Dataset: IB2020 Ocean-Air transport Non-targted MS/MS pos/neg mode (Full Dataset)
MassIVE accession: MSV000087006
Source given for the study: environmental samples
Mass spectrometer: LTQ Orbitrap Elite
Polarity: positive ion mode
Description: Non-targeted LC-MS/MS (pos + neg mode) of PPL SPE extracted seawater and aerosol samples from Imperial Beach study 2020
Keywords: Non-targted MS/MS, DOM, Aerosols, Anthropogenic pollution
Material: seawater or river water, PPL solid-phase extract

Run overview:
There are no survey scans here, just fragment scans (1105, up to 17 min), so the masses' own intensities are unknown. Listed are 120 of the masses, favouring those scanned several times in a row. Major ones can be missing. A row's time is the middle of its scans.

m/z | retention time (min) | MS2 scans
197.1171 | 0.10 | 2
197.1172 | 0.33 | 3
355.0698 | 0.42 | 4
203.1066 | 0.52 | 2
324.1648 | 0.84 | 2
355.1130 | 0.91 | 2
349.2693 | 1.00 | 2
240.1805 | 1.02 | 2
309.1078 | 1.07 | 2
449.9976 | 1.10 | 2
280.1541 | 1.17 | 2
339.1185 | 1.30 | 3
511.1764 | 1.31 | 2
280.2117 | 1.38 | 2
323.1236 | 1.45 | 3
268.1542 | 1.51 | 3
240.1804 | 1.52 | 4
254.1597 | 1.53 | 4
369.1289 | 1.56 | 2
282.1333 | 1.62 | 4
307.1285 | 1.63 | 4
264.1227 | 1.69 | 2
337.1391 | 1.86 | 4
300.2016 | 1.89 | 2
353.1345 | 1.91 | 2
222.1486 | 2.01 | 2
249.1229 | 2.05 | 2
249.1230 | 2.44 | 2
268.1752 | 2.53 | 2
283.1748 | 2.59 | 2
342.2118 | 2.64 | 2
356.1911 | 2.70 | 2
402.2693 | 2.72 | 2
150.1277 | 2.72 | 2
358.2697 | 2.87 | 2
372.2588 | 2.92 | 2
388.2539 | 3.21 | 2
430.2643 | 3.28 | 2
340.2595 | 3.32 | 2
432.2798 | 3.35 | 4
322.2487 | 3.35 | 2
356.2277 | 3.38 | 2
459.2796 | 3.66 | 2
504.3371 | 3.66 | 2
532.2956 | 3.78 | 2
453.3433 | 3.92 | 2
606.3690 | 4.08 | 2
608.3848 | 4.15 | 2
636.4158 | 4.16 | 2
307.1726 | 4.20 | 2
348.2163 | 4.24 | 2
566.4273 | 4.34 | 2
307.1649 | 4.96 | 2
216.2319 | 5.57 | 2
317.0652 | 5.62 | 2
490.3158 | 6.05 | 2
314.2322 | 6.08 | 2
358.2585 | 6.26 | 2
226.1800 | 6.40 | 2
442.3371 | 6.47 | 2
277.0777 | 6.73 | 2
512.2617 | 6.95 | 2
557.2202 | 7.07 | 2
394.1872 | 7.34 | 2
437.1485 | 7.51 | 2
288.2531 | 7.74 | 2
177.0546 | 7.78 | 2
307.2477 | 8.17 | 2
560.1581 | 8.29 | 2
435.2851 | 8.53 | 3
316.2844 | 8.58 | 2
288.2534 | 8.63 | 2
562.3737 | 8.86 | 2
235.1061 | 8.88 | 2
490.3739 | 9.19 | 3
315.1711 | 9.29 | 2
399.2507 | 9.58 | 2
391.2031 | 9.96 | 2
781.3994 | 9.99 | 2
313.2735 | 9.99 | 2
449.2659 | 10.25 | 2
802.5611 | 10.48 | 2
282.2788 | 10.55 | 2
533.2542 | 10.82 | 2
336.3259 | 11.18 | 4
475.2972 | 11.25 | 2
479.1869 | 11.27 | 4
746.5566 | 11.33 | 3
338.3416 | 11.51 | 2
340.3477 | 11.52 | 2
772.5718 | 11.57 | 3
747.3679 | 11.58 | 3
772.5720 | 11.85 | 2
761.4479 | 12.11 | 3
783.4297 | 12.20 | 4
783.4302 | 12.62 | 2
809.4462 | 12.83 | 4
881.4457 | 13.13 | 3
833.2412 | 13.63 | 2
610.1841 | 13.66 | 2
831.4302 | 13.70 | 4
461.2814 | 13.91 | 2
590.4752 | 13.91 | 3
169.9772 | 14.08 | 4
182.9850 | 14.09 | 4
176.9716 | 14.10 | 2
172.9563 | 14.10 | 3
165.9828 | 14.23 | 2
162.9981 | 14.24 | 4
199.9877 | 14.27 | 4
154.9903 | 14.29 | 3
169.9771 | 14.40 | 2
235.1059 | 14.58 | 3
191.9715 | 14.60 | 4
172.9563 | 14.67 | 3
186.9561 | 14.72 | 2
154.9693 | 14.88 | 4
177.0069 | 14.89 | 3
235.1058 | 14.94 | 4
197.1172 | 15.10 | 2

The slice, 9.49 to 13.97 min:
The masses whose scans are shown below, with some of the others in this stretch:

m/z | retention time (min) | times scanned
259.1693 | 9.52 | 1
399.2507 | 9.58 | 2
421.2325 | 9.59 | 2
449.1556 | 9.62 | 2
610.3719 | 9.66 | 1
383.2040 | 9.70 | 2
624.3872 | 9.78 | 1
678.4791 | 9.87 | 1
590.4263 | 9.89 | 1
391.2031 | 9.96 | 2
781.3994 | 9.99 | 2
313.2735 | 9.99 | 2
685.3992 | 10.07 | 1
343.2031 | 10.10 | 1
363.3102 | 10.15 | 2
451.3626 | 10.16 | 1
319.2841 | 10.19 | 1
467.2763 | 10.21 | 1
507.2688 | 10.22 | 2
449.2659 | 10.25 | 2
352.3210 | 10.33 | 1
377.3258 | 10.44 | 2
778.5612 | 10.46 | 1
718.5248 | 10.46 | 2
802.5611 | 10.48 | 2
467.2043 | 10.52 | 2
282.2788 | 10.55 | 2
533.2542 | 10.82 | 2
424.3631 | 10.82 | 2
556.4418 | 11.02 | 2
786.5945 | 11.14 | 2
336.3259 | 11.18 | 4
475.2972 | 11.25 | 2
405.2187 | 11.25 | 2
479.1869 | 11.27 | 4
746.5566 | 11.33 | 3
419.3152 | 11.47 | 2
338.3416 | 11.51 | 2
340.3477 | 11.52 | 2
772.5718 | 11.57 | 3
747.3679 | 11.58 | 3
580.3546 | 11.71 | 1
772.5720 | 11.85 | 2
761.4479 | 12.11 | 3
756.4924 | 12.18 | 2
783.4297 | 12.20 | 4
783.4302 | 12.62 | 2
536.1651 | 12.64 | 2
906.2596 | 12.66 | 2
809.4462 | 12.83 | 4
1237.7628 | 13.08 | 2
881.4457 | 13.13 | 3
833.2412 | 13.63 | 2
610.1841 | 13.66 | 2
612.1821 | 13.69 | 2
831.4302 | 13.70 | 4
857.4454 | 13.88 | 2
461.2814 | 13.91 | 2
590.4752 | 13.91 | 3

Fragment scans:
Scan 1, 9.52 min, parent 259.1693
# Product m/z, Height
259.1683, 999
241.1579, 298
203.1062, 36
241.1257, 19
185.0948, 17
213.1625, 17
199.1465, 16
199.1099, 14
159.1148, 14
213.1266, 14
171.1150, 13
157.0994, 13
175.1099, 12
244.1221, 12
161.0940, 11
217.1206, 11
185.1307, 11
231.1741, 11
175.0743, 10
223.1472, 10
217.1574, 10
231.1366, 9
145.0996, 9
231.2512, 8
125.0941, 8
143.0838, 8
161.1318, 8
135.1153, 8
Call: The ion is C17H23O2+.
Peak assignments: 259.1683 = precursor; 241.1579 = C17H21O+; 213.1625 = C16H21+; 213.1266 = C15H17O+; 203.1062 = C13H15O2+; 199.1465 = C15H19+; 199.1099 = C14H15O+; 185.0948 = C13H13O+

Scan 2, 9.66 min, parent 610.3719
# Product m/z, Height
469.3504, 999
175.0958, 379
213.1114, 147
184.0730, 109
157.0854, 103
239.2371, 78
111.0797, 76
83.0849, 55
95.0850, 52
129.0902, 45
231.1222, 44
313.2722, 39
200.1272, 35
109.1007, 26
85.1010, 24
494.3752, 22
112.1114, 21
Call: The ion is C29H57NO10P+.
Peak assignments: 469.3504 = C27H49O6+; 231.1222 = C11H19O5+; 213.1114 = C11H17O4+; 184.0730 = C5H15NO4P+; 175.0958 = C8H15O4+; 157.0854 = C8H13O3+; 129.0902 = C7H13O2+; 111.0797 = C7H11O+; 95.0850 = C7H11+; 83.0849 = C6H11+

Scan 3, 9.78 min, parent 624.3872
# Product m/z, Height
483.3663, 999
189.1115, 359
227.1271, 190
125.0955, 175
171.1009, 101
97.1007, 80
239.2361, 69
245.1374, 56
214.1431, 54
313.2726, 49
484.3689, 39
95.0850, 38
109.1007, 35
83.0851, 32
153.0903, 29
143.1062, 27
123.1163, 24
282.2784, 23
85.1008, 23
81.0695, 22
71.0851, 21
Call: The ion is C30H59NO10P+.
Peak assignments: 483.3663 = C28H51O6+; 313.2726 = C19H37O3+; 245.1374 = C12H21O5+; 239.2361 = C16H31O+; 227.1271 = C12H19O4+; 214.1431 = C11H20NO3+; 189.1115 = C9H17O4+; 171.1009 = C9H15O3+; 125.0955 = C8H13O+; 97.1007 = C7H13+

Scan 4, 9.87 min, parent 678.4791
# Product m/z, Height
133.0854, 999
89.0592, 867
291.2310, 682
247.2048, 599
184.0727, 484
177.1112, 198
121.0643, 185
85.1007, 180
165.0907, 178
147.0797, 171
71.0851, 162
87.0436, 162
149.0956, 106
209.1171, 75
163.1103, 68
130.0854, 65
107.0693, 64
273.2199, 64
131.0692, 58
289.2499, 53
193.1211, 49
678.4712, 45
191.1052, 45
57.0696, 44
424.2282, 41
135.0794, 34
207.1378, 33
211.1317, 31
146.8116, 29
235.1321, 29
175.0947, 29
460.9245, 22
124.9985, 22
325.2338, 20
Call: Precursor ion composition C35H68NO11+; no structure assigned.
Peak assignments: 678.4712 = precursor; 291.2310 = C19H31O2+; 273.2199 = C19H29O+; 247.2048 = C17H27O+; 209.1171 = C12H17O3+; 193.1211 = C12H17O2+; 191.1052 = C12H15O2+; 177.1112 = C8H17O4+; 165.0907 = C10H13O2+; 163.1103 = C11H15O+; 149.0956 = C10H13O+; 147.0797 = C10H11O+; 133.0854 = C6H13O3+; 131.0692 = C6H11O3+; 130.0854 = C6H12NO2+; 121.0643 = C8H9O+; 107.0693 = C4H11O3+; 89.0592 = C4H9O2+; 87.0436 = C4H7O2+; 85.1007 = C6H13+; 71.0851 = C5H11+; 57.0696 = C4H9+

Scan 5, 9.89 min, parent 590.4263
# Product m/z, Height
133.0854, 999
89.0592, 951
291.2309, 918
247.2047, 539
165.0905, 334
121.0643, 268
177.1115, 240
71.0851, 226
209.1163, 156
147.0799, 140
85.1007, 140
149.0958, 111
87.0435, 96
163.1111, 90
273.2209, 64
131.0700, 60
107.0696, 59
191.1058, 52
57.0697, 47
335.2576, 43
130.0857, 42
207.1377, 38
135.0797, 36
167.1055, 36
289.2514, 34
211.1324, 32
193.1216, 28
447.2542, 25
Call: Tentatively CCCCCCCCCc1ccc(OCCOCCOCCOCCOCCOCCOCCOCCO)cc1 or a related isomer (C31H56O9, [M+NH4]+).
Peak assignments: 291.2309 = C19H31O2+; 273.2209 = C19H29O+; 247.2047 = C17H27O+; 209.1163 = C12H17O3+; 191.1058 = C12H15O2+; 165.0905 = C10H13O2+; 163.1111 = C11H15O+; 149.0958 = C10H13O+; 147.0799 = C10H11O+; 131.0700 = C6H11O3+; 121.0643 = C8H9O+; 107.0696 = C4H11O3+; 87.0435 = C4H7O2+; 85.1007 = C6H13+; 71.0851 = C5H11+; 57.0697 = C4H9+
Structure candidates for C31H56O9 [M+NH4]+, most likely first: CCCCCCCCCc1ccc(OCCOCCOCCOCCOCCOCCOCCOCCO)cc1 (0.30); CCCCCCC(C)(C)c1ccc(OCCOCCOCCOCCOCCOCCOCCOCCO)cc1 (0.20); other (0.50)

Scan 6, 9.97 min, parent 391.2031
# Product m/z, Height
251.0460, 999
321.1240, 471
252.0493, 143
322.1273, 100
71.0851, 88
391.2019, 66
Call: Likely formula C22H31O4P ([M+H]+, ion C22H32O4P+). Class: Organic phosphoric acids and derivatives.
Peak assignments: 391.2019 = precursor; 321.1240 = C17H22O4P+; 251.0460 = C12H12O4P+; 71.0851 = C5H11+
Structure candidates for C22H31O4P [M+H]+, most likely first: bis[4-(2-methylbutan-2-yl)phenyl] hydrogen phosphate, CCC(C)(C)c1ccc(OP(=O)(O)Oc2ccc(C(C)(C)CC)cc2)cc1 (0.21); Isodecyl diphenyl phosphate, CC(C)CCCCCCCOP(=O)(Oc1ccccc1)Oc1ccccc1 (0.04); other (0.75)

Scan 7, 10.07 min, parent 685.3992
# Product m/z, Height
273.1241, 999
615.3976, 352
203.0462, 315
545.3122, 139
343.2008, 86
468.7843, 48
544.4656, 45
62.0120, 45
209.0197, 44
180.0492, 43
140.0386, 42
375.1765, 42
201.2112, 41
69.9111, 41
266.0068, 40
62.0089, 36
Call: Likely formula C18H31O4P ([2M+H]+, ion C36H63O8P2+). Class: Organic phosphoric acids and derivatives. Another ion of the same compound would help confirm this.
Peak assignments: 545.3122 = C28H51O6P2+; 343.2008 = C18H32O4P+; 273.1241 = C13H22O4P+; 203.0462 = C8H12O4P+

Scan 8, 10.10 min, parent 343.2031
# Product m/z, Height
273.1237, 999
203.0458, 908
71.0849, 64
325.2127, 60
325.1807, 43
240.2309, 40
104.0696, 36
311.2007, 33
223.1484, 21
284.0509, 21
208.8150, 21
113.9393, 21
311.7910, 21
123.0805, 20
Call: Appears at about the same time as scan 7, and the two masses fit one molecule, C18H31O4P, as [2M+H]+ there and [M+H]+ here. That would make the ion C18H32O4P+.
Peak assignments: 273.1237 = C13H22O4P+; 203.0458 = C8H12O4P+; 71.0849 = C5H11+
Structure candidates for C18H31O4P [M+H]+, most likely first: CCC(C)(C)c1ccc(OP(=O)(OC)OC)c(C(C)(C)CC)c1 (in silico) (0.20); other (0.80)

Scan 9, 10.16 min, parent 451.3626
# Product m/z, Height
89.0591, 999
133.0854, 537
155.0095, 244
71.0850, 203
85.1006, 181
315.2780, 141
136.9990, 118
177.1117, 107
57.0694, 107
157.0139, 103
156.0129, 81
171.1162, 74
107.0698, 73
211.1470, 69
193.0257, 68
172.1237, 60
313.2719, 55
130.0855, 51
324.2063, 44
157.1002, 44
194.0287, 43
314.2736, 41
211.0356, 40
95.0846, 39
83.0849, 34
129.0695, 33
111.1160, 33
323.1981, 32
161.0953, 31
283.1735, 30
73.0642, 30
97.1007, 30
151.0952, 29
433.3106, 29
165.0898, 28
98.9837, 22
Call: Likely formula C24H50O7 ([M+H]+, ion C24H51O7+).
Peak assignments: 211.1470 = C16H19+; 171.1162 = C13H15+; 157.1002 = C12H13+; 107.0698 = C4H11O3+; 85.1006 = C6H13+; 71.0850 = C5H11+; 57.0694 = C4H9+
Structure candidates for C24H50O7 [M+H]+, most likely first: Hexaethylene glycol monododecyl ether, CCCCCCCCCCCCOCCOCCOCCOCCOCCOCCO (0.46); CCCCCCCCCCCCC(O)COCCOCCOCCOCCOCCO (0.03); other (0.51)

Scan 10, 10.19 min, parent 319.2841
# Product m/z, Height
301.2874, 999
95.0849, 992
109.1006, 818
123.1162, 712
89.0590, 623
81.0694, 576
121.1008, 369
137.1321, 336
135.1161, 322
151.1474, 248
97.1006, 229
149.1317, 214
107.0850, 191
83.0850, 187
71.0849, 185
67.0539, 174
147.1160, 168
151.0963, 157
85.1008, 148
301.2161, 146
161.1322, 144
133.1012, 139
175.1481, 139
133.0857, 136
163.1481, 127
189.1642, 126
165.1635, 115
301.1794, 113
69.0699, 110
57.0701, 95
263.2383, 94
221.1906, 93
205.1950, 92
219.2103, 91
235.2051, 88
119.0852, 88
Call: Best ion formula, uncertain: C18H39O4+.
Peak assignments: 235.2051 = C16H27O+; 219.2103 = C16H27+; 205.1950 = C15H25+; 175.1481 = C13H19+; 165.1635 = C12H21+; 163.1481 = C12H19+; 161.1322 = C12H17+; 151.1474 = C11H19+; 151.0963 = C6H15O4+; 149.1317 = C11H17+; 147.1160 = C11H15+; 137.1321 = C10H17+; 135.1161 = C10H15+; 133.1012 = C10H13+; 123.1162 = C9H15+; 121.1008 = C9H13+; 119.0852 = C9H11+; 109.1006 = C8H13+; 107.0850 = C8H11+; 97.1006 = C7H13+; 95.0849 = C7H11+; 85.1008 = C6H13+; 83.0850 = C6H11+; 81.0694 = C6H9+; 71.0849 = C5H11+; 69.0699 = C5H9+; 67.0539 = C5H7+; 57.0701 = C4H9+

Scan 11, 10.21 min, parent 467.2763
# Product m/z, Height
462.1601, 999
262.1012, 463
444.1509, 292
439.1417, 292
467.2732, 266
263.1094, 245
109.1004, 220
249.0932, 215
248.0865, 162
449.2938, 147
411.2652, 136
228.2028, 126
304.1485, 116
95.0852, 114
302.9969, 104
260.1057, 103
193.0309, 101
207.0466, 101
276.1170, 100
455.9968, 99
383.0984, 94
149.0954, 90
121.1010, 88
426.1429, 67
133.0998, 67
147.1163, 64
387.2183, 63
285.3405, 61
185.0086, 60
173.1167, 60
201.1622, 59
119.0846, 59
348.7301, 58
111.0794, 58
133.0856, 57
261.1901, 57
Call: Low-mass fragments fit 173.1167 C9H17O3+, 149.0954 C10H13O+, 147.1163 C11H15+, 133.0856 C6H13O3+, 121.1010 C9H13+, 119.0846 C9H11+, 109.1004 C8H13+, 95.0852 C7H11+.

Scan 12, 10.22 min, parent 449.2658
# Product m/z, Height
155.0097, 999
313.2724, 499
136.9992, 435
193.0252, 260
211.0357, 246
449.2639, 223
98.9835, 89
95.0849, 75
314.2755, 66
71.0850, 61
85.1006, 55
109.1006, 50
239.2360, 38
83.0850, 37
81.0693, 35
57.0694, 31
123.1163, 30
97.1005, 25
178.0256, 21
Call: Low-mass fragments fit 95.0849 C7H11+, 85.1006 C6H13+, 71.0850 C5H11+. Candidate ion formulas, none certain: C22H42O7P+, score 0.45.

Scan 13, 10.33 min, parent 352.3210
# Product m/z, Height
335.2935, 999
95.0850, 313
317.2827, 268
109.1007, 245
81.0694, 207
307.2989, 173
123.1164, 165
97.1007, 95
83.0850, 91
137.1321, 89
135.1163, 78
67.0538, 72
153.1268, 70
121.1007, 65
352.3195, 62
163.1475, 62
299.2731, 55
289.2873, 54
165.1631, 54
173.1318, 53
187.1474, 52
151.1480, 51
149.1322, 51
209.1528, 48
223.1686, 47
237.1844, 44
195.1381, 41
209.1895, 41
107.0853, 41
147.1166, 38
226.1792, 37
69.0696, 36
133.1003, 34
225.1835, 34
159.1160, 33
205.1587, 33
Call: The ion is C22H42NO2+.
Peak assignments: 352.3195 = precursor; 335.2935 = C22H39O2+; 317.2827 = C22H37O+; 307.2989 = C21H39O+; 289.2873 = C21H37+; 237.1844 = C15H25O2+; 223.1686 = C14H23O2+; 209.1895 = C14H25O+; 209.1528 = C13H21O2+; 187.1474 = C14H19+; 173.1318 = C13H17+; 165.1631 = C12H21+; 163.1475 = C12H19+; 153.1268 = C10H17O+; 151.1480 = C11H19+; 149.1322 = C11H17+; 137.1321 = C10H17+; 135.1163 = C10H15+; 123.1164 = C9H15+; 121.1007 = C9H13+; 109.1007 = C8H13+; 107.0853 = C8H11+; 97.1007 = C7H13+; 95.0850 = C7H11+; 83.0850 = C6H11+; 81.0694 = C6H9+; 67.0538 = C5H7+

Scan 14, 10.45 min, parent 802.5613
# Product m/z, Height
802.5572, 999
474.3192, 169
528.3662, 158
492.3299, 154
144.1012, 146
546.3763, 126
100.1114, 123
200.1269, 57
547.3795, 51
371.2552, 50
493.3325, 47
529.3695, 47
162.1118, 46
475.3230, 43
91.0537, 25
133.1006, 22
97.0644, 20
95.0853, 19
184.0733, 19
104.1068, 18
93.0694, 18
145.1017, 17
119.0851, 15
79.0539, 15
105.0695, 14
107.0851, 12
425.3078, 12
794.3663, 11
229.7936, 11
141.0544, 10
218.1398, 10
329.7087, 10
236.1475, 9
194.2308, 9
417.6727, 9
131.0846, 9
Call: [M+H]+ of DGTS 40:11, C50H75NO7 (rule-based lipid annotation). Only the total of carbons and double bonds is known.
Peak assignments: 802.5572 = precursor; 546.3763 = C32H52NO6+; 528.3662 = C32H50NO5+; 492.3299 = C28H46NO6+; 474.3192 = C28H44NO5+; 371.2552 = C24H35O3+; 236.1475 = C10H22NO5+; 200.1269 = C10H18NO3+; 162.1118 = C7H16NO3+; 144.1012 = C7H14NO2+; 141.0544 = C7H9O3+; 133.1006 = C10H13+; 131.0846 = C10H11+; 119.0851 = C9H11+; 107.0851 = C8H11+; 105.0695 = C8H9+; 100.1114 = C6H14N+; 97.0644 = C6H9O+; 95.0853 = C7H11+; 93.0694 = C7H9+; 91.0537 = C7H7+; 79.0539 = C6H7+

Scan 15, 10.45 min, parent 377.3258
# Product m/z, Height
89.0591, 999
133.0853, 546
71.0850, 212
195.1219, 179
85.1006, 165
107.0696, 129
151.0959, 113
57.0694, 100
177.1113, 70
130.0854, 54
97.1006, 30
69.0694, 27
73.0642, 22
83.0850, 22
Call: Tentatively 2-[2-[2-(2-tridecoxyethoxy)ethoxy]ethoxy]ethanol, CCCCCCCCCCCCCOCCOCCOCCOCCO or a related isomer (C21H44O5, [M+H]+). Class: Organooxygen compounds.
Peak assignments: 195.1219 = C8H19O5+; 151.0959 = C6H15O4+; 107.0696 = C4H11O3+; 85.1006 = C6H13+; 71.0850 = C5H11+; 57.0694 = C4H9+

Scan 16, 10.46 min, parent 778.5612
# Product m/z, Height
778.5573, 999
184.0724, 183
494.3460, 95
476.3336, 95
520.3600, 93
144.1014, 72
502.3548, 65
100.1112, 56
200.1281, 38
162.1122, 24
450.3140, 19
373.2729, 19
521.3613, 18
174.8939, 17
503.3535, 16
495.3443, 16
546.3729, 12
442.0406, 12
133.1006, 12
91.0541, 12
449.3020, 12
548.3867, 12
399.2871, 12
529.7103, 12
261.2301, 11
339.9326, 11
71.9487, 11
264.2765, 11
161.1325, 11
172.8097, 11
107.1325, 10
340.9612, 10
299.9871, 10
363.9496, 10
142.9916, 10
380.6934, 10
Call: Low-mass fragments fit 162.1122 C7H16NO3+, 144.1014 C7H14NO2+, 133.1006 C10H13+, 100.1112 C6H14N+, 91.0541 C7H7+. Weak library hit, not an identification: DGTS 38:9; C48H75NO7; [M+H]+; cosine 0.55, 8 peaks.

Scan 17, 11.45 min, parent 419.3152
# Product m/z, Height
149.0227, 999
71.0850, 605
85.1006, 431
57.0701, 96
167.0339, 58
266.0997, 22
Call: Ion C26H43O4+; neutral C26H42O4, RDBE 6; structure open.
Peak assignments: 167.0339 = C8H7O4+; 149.0227 = C8H5O3+; 85.1006 = C6H13+; 71.0850 = C5H11+; 57.0701 = C4H9+

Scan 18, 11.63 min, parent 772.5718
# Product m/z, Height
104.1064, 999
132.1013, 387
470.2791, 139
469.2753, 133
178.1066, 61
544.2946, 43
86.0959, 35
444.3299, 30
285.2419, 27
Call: Best ion formula, uncertain: C46H78NO8+.
Peak assignments: 178.1066 = C7H16NO4+; 132.1013 = C6H14NO2+; 104.1064 = C5H14NO+

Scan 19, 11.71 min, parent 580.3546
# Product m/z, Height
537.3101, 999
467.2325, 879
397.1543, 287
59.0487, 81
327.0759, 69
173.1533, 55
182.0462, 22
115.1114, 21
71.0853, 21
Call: Low-mass fragments fit 173.1533 C10H21O2+, 59.0487 C3H7O+.

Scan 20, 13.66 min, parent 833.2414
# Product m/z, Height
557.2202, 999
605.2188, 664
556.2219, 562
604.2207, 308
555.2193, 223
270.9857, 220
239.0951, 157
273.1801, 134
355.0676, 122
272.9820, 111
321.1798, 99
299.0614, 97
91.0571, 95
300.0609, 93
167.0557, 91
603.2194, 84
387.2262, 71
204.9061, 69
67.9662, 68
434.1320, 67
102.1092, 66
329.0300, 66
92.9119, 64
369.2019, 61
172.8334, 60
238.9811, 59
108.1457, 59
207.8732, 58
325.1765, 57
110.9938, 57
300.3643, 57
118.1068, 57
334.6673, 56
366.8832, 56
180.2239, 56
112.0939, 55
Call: Reads as siloxane background ion. This scan alone may not settle the call.

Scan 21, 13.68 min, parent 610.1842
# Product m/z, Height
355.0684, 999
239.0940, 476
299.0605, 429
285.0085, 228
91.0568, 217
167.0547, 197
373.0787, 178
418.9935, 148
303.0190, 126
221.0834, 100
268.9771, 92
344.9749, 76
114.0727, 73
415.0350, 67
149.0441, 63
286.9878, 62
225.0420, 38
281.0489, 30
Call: Reads as siloxane background ion.

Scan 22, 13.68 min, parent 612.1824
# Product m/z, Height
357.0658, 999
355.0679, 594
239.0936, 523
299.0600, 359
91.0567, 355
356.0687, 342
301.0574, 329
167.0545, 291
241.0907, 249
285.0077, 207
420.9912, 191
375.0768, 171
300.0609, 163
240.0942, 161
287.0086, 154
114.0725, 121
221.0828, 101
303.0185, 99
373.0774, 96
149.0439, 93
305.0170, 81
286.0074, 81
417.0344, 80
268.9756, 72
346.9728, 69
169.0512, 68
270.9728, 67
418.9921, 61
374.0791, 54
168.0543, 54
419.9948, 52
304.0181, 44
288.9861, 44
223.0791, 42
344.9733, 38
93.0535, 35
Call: Low-mass fragments fit 168.0543 C10H6N3+, 149.0439 C5H9O5+.

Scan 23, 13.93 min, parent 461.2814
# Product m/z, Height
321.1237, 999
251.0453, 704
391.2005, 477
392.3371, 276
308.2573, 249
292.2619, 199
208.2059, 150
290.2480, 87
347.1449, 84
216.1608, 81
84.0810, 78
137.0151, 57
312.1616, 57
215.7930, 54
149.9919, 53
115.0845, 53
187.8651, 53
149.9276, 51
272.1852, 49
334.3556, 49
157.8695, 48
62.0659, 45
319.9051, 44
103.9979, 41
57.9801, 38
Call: Likely formula C27H41O4P ([M+H]+, ion C27H42O4P+). Class: Organic phosphoric acids and derivatives. This scan alone may not settle the call.
Peak assignments: 391.2005 = C22H32O4P+; 321.1237 = C17H22O4P+; 251.0453 = C12H12O4P+

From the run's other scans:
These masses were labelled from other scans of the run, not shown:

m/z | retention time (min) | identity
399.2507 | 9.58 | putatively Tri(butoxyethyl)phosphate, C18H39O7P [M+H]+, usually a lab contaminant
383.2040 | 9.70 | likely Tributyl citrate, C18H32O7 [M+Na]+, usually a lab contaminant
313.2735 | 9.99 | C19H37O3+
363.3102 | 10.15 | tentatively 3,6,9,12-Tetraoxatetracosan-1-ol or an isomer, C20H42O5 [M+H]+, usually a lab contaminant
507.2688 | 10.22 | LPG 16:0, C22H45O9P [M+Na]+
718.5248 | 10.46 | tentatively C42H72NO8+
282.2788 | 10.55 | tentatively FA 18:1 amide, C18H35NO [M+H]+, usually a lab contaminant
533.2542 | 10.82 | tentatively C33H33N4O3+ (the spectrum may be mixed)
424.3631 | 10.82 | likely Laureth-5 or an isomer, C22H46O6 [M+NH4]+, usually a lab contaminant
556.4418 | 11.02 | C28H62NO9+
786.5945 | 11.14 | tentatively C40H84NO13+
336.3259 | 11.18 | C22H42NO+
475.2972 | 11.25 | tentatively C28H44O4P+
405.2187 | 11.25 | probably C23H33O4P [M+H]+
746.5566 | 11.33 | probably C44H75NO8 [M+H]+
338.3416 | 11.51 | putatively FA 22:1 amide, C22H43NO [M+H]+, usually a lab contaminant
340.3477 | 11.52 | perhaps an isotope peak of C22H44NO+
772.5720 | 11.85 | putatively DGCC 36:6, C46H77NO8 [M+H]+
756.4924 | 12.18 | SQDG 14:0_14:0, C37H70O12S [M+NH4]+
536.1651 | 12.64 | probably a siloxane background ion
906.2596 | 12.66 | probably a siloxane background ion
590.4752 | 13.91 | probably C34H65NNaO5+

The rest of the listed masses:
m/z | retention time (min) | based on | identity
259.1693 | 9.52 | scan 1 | C17H23O2+
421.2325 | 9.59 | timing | probably [M+Na]+ of the molecule that gives 399.2507 (putatively Tri(butoxyethyl)phosphate), usually a lab contaminant
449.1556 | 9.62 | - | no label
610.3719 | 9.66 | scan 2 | C29H57NO10P+
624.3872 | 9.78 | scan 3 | C30H59NO10P+
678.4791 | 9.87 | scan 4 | C35H68NO11+
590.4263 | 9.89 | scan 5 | tentatively CCCCCCCCCc1ccc(OCCOCCOCCOCCOCCOCCOCCOCCO)cc1 or an isomer, C31H56O9 [M+NH4]+, usually a lab contaminant
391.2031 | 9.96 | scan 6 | probably C22H31O4P [M+H]+
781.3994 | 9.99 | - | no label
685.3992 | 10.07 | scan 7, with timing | probably [2M+H]+ of the molecule that gives 343.2031 (C18H31O4P)
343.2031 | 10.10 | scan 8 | probably C18H31O4P [M+H]+
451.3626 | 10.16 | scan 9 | probably C24H50O7 [M+H]+
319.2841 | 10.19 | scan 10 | tentatively C18H39O4+
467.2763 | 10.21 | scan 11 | no label
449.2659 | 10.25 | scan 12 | no label
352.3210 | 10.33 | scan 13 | C22H42NO2+
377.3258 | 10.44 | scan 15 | tentatively 2-[2-[2-(2-tridecoxyethoxy)ethoxy]ethoxy]ethanol or an isomer, C21H44O5 [M+H]+, usually a lab contaminant
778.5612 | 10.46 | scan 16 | no label
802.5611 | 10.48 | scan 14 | DGTS 40:11, C50H75NO7 [M+H]+
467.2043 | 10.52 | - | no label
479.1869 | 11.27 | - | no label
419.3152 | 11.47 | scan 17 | C26H43O4+
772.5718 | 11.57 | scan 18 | tentatively C46H78NO8+
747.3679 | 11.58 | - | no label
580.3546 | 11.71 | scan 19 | no label
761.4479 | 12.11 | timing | probably [M+Na]+ of the molecule that gives 756.4924 (SQDG 14:0_14:0)
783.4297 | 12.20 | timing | probably [M+2Na-H]+ of the molecule that gives 756.4924 (SQDG 14:0_14:0)
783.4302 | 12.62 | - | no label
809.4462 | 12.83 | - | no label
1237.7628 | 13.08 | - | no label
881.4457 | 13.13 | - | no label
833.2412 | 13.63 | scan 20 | probably a siloxane background ion
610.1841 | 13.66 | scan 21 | probably a siloxane background ion
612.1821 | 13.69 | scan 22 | no label
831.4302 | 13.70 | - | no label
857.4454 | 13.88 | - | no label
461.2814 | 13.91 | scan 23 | probably C27H41O4P [M+H]+

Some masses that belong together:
- At 9.58 min, 2 masses probably come from one molecule, putatively Tri(butoxyethyl)phosphate (C18H39O7P), usually a lab contaminant: 399.2507 [M+H]+ and 421.2325 [M+Na]+.
- At 10.10 min, 2 masses probably come from one molecule, C18H31O4P: 343.2031 [M+H]+ and 685.3992 [2M+H]+.
- At 12.18 min, 3 masses probably come from one molecule, SQDG 14:0_14:0 (C37H70O12S): 756.4924 [M+NH4]+, 761.4479 [M+Na]+ and 783.4297 [M+2Na-H]+.